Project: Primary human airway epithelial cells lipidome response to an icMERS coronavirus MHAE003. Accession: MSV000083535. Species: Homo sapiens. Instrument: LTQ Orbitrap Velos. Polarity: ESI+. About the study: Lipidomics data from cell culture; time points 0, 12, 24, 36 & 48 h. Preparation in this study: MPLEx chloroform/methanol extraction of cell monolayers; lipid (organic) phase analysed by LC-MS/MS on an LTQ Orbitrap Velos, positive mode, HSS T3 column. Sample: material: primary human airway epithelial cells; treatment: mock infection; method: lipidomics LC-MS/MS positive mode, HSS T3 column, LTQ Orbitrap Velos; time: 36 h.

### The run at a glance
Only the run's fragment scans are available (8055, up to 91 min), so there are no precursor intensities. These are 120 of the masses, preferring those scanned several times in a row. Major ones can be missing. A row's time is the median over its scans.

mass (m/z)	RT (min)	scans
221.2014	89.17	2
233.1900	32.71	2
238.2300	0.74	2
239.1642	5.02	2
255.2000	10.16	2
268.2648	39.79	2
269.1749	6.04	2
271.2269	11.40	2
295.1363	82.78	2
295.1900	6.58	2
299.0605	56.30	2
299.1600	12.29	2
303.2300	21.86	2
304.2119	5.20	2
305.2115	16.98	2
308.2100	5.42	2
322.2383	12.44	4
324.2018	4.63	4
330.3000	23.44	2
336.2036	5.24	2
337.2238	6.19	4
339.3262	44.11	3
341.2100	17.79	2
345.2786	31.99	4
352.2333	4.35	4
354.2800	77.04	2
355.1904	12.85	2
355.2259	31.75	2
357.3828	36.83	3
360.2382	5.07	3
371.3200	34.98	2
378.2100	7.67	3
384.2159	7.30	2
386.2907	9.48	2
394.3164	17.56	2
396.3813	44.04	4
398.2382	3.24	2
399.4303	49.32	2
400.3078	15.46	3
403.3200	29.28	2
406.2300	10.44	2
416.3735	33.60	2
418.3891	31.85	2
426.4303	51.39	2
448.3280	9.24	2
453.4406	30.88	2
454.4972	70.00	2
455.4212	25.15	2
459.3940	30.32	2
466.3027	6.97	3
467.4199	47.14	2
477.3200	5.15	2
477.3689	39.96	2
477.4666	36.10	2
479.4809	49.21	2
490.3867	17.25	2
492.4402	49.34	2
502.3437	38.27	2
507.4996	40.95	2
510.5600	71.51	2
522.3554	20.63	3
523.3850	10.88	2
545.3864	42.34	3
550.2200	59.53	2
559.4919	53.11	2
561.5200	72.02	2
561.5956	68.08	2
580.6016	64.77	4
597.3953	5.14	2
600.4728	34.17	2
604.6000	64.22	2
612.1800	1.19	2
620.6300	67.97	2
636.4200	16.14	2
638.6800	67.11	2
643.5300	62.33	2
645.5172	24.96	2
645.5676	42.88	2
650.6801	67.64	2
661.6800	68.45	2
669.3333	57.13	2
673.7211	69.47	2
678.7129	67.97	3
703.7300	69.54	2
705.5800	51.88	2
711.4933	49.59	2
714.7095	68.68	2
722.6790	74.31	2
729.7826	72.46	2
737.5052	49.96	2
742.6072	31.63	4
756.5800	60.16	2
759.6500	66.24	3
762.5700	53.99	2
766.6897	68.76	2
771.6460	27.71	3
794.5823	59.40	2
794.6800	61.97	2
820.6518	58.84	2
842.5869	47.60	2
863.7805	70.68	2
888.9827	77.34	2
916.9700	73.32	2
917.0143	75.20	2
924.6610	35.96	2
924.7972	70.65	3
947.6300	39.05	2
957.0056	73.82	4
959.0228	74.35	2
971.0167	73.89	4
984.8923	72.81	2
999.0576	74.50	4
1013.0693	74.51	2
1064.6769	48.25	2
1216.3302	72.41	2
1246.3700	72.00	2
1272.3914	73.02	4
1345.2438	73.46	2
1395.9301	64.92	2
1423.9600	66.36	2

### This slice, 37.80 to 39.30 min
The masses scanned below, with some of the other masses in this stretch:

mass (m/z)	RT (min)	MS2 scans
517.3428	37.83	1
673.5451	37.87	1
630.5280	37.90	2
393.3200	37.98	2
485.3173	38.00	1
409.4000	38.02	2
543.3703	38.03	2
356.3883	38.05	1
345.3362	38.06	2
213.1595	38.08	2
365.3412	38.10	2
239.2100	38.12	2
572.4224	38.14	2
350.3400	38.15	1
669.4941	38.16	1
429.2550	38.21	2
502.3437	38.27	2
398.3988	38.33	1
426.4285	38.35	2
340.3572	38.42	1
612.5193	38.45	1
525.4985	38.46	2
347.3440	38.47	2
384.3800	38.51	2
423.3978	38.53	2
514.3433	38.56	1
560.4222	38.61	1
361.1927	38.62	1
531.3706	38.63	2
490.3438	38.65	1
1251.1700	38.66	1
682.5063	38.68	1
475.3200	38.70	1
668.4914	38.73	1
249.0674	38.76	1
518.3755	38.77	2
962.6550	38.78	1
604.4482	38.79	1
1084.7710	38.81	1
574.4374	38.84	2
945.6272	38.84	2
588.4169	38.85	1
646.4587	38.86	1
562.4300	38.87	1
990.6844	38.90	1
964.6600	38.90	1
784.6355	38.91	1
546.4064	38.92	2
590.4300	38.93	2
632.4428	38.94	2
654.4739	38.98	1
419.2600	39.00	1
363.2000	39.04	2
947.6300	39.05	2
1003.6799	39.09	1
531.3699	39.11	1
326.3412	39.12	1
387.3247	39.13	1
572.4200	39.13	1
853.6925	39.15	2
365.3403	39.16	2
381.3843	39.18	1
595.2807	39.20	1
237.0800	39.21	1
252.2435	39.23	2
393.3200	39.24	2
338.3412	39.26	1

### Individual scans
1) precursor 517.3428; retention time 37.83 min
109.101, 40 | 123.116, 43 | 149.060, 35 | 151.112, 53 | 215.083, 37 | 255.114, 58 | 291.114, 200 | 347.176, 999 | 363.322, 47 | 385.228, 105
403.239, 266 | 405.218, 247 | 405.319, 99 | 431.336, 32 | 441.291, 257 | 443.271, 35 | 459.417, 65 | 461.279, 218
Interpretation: Ion formula probably C31H50O4P+.
Fragment ions: 123.116: C9H15+; 151.112: C10H15O+; 255.114: C13H20O3P+; 291.114: C16H20O3P+; 347.176: C20H28O3P+; 403.239: C24H36O3P+; 405.218: C23H34O4P+; 461.279: C27H42O4P+ (C4H8 lost)

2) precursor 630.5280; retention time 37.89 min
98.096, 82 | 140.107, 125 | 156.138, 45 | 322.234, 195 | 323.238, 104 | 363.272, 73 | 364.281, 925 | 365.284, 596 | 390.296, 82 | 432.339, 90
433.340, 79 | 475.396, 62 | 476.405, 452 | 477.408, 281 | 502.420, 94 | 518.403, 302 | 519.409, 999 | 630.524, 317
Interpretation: Likely inorganic or metal-containing ion. A better scan would help confirm this.

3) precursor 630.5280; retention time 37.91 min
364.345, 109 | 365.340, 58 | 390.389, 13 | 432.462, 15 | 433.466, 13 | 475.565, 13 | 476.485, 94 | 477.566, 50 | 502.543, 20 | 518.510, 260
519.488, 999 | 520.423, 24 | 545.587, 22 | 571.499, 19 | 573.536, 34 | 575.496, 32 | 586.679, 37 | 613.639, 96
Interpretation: Likely inorganic or metal-containing ion. A better scan would help confirm this.

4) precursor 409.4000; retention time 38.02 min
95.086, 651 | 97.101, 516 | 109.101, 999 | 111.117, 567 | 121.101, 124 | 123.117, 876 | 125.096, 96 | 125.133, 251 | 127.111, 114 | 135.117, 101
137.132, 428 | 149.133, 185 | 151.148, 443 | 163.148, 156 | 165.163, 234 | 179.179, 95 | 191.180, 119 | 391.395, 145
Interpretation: C27H53O2+; most likely C27H52O2 as [M+H]+. No structure assigned.
Fragment ions: 95.086: C7H11+; 97.101: C7H13+; 109.101: C8H13+; 111.117: C8H15+; 121.101: C9H13+; 123.117: C9H15+; 125.096: C8H13O+; 125.133: C9H17+; 127.111: C8H15O+; 135.117: C10H15+; 137.132: C10H17+; 149.133: C11H17+; 151.148: C11H19+; 163.148: C12H19+; 165.163: C12H21+; 179.179: C13H23+; 191.180: C14H23+; 391.395: C27H51O+ (H2O lost)

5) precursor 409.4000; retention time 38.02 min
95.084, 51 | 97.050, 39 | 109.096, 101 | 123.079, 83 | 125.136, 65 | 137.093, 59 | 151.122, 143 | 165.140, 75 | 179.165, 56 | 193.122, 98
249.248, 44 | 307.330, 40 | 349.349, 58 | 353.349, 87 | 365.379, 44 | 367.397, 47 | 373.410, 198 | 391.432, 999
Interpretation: Composition C27H53O2+; not identified further. A better scan would help confirm this. Much of the strong signal is not assigned to this ion.

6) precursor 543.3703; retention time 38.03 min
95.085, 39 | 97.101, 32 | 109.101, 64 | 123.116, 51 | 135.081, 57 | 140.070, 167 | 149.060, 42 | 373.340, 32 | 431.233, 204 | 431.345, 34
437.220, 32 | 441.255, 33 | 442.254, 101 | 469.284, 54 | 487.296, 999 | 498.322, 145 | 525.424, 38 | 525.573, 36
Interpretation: By mass alone: 135.081 C9H11O+, 109.101 C8H13+. No formula scored well. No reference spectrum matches.

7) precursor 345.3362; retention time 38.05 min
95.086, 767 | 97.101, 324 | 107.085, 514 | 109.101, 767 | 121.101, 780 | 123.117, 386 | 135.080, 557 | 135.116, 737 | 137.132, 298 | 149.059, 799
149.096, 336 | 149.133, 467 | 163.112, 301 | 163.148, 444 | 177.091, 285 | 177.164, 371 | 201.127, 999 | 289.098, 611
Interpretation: Ion formula probably C21H45O3+. A better scan would help confirm this.

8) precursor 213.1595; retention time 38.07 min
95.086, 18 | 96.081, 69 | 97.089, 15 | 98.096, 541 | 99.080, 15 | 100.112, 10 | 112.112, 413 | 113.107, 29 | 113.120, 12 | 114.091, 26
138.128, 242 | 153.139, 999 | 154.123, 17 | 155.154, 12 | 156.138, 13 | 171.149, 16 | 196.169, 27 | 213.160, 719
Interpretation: C11H21N2O2+; most likely C11H20N2O2 as [M+H]+. No structure assigned.
Fragment ions: 96.081: C6H10N+; 98.096: C6H12N+; 112.112: C7H14N+; 138.128: C9H16N+ (C2H5NO2 lost); 153.139: C9H17N2+ (C2H4O2 lost); 213.160: precursor

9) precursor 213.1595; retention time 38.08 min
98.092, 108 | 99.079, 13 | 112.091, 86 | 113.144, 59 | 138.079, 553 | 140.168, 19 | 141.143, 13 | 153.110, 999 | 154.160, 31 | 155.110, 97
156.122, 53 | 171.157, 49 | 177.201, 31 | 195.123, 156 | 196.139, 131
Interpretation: Ion formula probably C11H21N2O2+. Much of the strong signal is not assigned to this ion.

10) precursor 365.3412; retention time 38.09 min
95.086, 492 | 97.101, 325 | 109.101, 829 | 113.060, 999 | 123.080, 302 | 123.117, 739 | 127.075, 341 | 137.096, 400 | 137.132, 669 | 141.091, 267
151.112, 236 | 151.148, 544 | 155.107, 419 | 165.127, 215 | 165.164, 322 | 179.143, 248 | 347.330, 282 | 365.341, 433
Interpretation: Composition C24H45O2+; not identified further.
Fragment ions: 95.086: C7H11+; 97.101: C7H13+; 109.101: C8H13+; 113.060: C6H9O2+; 123.080: C8H11O+; 123.117: C9H15+; 127.075: C7H11O2+; 137.096: C9H13O+; 137.132: C10H17+; 141.091: C8H13O2+; 151.112: C10H15O+; 151.148: C11H19+; 155.107: C9H15O2+; 165.127: C11H17O+; 165.164: C12H21+; 179.143: C12H19O+; 347.330: C24H43O+ (H2O lost); 365.341: precursor

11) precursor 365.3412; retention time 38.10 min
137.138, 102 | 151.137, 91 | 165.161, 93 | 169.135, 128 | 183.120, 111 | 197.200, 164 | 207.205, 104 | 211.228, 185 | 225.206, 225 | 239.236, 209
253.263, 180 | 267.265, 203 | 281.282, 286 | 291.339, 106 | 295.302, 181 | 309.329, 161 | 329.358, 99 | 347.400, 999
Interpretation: Composition C24H45O2+; not identified further. A better scan would help confirm this. Much of the strong signal is not assigned to this ion.

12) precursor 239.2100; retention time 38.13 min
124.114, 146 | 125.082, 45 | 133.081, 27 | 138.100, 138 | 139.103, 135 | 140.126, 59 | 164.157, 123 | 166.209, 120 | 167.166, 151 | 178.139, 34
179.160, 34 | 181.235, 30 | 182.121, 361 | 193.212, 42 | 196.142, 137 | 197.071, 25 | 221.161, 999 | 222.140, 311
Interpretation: Composition C14H27N2O+; not identified further. A better scan would help confirm this. Much of the strong signal is not assigned to this ion.

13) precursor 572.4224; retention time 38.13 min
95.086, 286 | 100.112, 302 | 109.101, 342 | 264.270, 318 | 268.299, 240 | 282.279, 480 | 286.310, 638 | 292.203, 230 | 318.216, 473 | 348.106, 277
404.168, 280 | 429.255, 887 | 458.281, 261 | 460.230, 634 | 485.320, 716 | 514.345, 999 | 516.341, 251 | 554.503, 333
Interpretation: By mass alone: 109.101 C8H13+, 100.112 C6H14N+, 95.086 C7H11+. No formula scored well. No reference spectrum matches.

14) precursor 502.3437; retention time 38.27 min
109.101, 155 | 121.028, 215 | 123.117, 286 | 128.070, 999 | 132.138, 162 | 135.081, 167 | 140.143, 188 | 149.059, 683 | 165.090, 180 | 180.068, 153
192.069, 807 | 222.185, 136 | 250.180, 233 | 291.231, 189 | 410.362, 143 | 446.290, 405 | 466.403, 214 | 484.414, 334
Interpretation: By mass alone: 140.143 C9H18N+, 135.081 C9H11O+, 132.138 C7H18NO+, 123.117 C9H15+, 109.101 C8H13+. No formula scored well. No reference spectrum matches.

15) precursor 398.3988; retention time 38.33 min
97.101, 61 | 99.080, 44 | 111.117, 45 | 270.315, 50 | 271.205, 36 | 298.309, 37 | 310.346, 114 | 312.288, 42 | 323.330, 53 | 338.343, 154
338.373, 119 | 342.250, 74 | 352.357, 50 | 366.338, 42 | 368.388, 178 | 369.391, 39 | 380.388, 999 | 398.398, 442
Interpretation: C25H52NO2+; most likely C25H51NO2 as [M+H]+. No structure assigned.
Fragment ions: 97.101: C7H13+; 99.080: C6H11O+; 111.117: C8H15+; 270.315: C18H40N+; 310.346: C21H44N+ (C4H8O2 lost); 312.288: C19H38NO2+ (C6H14 lost); 323.330: C22H43O+ (C3H9NO lost); 338.343: C22H44NO+ (C3H8O lost); 352.357: C23H46NO+ (C2H6O lost); 368.388: C24H50NO+ (CH2O lost); 380.388: C25H50NO+ (H2O lost); 398.398: precursor

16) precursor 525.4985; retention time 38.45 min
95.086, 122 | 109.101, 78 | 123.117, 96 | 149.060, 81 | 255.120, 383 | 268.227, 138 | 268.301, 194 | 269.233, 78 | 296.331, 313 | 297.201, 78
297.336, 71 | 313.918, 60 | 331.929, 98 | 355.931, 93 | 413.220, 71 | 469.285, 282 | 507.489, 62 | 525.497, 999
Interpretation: Mass differences fit H2O to 507.489. By mass alone: 123.117 C9H15+, 109.101 C8H13+, 95.086 C7H11+. No formula scored well. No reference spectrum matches.

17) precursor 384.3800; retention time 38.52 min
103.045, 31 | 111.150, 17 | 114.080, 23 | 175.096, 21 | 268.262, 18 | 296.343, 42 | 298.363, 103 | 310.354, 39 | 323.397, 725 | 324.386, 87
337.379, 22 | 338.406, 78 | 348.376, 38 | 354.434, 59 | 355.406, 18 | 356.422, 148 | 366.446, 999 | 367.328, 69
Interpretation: Ion formula probably C24H50NO2+. A better scan would help confirm this. Much of the strong signal is not assigned to this ion.

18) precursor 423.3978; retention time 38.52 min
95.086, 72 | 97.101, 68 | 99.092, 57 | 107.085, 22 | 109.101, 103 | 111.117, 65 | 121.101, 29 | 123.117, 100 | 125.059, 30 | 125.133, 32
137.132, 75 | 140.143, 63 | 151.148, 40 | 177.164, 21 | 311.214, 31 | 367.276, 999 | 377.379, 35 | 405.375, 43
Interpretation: By mass alone: 140.143 C9H18N+, 137.132 C10H17+, 123.117 C9H15+, 111.117 C8H15+, 109.101 C8H13+, 99.092 C5H11N2+, 97.101 C7H13+, 95.086 C7H11+. No formula scored well. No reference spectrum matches.

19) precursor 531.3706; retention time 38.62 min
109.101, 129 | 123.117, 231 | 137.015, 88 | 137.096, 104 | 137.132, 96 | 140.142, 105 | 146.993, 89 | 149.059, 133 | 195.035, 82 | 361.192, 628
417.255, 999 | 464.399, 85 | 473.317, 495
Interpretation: By mass alone: 137.132 C10H17+, 123.117 C9H15+, 109.101 C8H13+. Candidate ion formulas, none certain: C31H52N2O3P+ 0.10. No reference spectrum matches.

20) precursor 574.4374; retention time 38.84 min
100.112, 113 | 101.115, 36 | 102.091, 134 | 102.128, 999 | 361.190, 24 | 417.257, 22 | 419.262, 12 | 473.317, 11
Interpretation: By mass alone: 102.128 C6H16N+, 100.112 C6H14N+. Candidate ion formulas, none certain: C35H61NO3P+ 0.12. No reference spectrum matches.

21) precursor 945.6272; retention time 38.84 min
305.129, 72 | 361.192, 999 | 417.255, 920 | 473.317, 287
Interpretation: Ion formula probably C58H91O6P2+.
Chance of each structure for C29H45O3P [2M+H]+: bis(2,4-ditert-butylphenyl) methyl phosphite, COP(Oc1ccc(C(C)(C)C)cc1C(C)(C)C)Oc1ccc(C(C)(C)C)cc1C(C)(C)C 0.29; CC(C)(C)c1ccc(OP(C)(=O)Oc2ccc(C(C)(C)C)cc2C(C)(C)C)c(C(C)(C)C)c1 0.11; not listed 0.60

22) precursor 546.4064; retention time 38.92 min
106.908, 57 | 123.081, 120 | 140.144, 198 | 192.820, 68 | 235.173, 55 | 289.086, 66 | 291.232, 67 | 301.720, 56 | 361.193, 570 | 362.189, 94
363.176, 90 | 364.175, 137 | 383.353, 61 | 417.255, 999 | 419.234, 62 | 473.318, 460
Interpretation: By mass alone: 140.144 C9H18N+. Candidate ion formulas, none certain: C33H57NO3P+ 0.10. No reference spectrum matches.

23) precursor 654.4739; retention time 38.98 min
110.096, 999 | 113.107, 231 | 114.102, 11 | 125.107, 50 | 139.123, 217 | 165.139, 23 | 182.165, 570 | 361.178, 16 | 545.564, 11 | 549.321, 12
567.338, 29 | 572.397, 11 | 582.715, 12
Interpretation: By mass alone: 139.123 C8H15N2+, 125.107 C7H13N2+, 113.107 C6H13N2+, 110.096 C7H12N+. No formula scored well. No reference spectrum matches.

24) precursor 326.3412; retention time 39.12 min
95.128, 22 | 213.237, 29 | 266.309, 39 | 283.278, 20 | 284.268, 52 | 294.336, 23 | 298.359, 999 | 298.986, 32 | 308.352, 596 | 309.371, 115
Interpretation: Ion formula probably C21H44NO+. A better scan would help confirm this.

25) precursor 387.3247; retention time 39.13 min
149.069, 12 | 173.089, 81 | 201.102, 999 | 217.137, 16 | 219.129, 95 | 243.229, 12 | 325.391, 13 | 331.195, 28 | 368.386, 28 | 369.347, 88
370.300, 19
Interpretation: Ion formula probably C24H44NaO2+. This ion alone may not settle the call. Much of the strong signal is not assigned to this ion.

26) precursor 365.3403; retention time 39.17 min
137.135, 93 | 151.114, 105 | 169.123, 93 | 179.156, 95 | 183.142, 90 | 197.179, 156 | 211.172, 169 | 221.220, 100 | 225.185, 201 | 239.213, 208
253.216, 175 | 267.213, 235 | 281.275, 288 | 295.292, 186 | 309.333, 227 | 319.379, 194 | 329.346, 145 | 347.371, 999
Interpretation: Composition C24H45O2+; not identified further. A better scan would help confirm this. Much of the strong signal is not assigned to this ion.

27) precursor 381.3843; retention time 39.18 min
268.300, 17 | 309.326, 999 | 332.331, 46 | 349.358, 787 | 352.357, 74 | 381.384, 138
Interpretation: Ion formula probably C24H49N2O+. A better scan would help confirm this.
Fragment ions: 309.326: C20H41N2+ (C4H8O lost); 332.331: C23H42N+; 349.358: C23H45N2+ (CH4O lost); 352.357: C23H46NO+ (CH3N lost); 381.384: precursor

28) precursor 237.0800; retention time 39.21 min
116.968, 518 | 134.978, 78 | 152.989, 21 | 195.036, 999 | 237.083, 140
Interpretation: Likely inorganic or metal-containing ion.

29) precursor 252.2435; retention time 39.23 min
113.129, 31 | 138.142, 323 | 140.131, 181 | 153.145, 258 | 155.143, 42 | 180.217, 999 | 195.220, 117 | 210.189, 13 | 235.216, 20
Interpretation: Composition C15H30N3+; not identified further. A better scan would help confirm this. Much of the strong signal is not assigned to this ion.

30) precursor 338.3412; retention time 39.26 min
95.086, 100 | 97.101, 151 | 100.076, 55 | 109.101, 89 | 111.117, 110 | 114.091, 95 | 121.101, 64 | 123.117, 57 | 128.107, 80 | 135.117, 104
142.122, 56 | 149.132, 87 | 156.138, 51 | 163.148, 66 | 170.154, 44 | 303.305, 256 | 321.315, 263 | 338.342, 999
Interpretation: [M+H]+ of FA 22:1 amide, C22H43NO; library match, given at the level the spectrum supports. Double-bond position and branching are not determined.
Fragment ions: 95.086: C7H11+; 97.101: C7H13+; 100.076: C5H10NO+; 109.101: C8H13+; 111.117: C8H15+; 114.091: C6H12NO+; 121.101: C9H13+; 123.117: C9H15+; 128.107: C7H14NO+; 135.117: C10H15+; 142.122: C8H16NO+; 149.132: C11H17+; 156.138: C9H18NO+; 163.148: C12H19+; 170.154: C10H20NO+; 303.305: C22H39+ (H2O + NH3 lost); 321.315: C22H41O+ (NH3 lost); 338.342: precursor

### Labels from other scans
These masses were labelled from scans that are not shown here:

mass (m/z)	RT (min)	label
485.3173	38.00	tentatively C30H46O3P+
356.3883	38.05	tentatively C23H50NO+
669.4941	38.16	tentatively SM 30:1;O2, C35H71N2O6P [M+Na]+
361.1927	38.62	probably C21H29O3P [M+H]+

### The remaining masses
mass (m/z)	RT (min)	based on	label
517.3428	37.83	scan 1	tentatively C31H50O4P+
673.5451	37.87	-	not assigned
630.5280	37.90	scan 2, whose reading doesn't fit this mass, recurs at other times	not assigned (perhaps background, or a peak's tail)
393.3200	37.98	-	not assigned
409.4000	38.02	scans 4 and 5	probably C27H52O2 [M+H]+
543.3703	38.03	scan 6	not assigned
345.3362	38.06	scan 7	tentatively C21H45O3+
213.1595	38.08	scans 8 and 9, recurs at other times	probably C11H20N2O2 [M+H]+ (perhaps background, or a peak's tail)
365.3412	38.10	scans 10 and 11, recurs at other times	C24H45O2+ (perhaps background, or a peak's tail)
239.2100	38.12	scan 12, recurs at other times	probably C14H27N2O+ (the spectrum may be mixed) (perhaps background, or a peak's tail)
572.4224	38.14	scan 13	not assigned
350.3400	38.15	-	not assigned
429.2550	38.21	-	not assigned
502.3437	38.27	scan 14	not assigned
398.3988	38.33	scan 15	probably C25H51NO2 [M+H]+
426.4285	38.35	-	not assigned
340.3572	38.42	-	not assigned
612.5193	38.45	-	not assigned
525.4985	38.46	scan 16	not assigned
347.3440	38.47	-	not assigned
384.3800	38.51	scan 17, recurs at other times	tentatively C24H50NO2+ (the spectrum may be mixed) (perhaps background, or a peak's tail)
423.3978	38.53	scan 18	not assigned
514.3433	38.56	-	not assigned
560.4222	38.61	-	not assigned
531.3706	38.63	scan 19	not assigned
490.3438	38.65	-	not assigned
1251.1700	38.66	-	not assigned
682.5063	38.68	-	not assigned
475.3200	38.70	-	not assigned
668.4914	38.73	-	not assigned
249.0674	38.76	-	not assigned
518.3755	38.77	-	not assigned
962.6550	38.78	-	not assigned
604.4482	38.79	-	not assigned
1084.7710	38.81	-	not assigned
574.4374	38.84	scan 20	not assigned
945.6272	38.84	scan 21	tentatively C58H91O6P2+
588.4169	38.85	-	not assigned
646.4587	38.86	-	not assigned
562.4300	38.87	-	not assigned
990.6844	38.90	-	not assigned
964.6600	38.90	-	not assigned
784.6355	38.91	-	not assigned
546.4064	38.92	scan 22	not assigned
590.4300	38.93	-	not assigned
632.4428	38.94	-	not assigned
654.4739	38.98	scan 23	not assigned
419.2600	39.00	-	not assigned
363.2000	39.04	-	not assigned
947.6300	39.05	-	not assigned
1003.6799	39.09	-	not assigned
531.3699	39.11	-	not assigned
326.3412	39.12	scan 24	tentatively C21H44NO+
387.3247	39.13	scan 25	tentatively C24H44NaO2+ (the spectrum may be mixed)
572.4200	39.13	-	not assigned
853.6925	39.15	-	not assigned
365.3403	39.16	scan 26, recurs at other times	probably C24H45O2+ (the spectrum may be mixed) (perhaps background, or a peak's tail)
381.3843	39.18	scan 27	tentatively C24H49N2O+
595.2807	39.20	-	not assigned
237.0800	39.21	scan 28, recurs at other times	probably an inorganic or metal-containing ion (perhaps background, or a peak's tail)
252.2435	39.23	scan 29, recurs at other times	probably C15H30N3+ (the spectrum may be mixed) (perhaps background, or a peak's tail)
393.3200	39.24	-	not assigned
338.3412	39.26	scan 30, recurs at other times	putatively FA 22:1 amide, C22H43NO [M+H]+, usually a lab contaminant (perhaps background, or a peak's tail)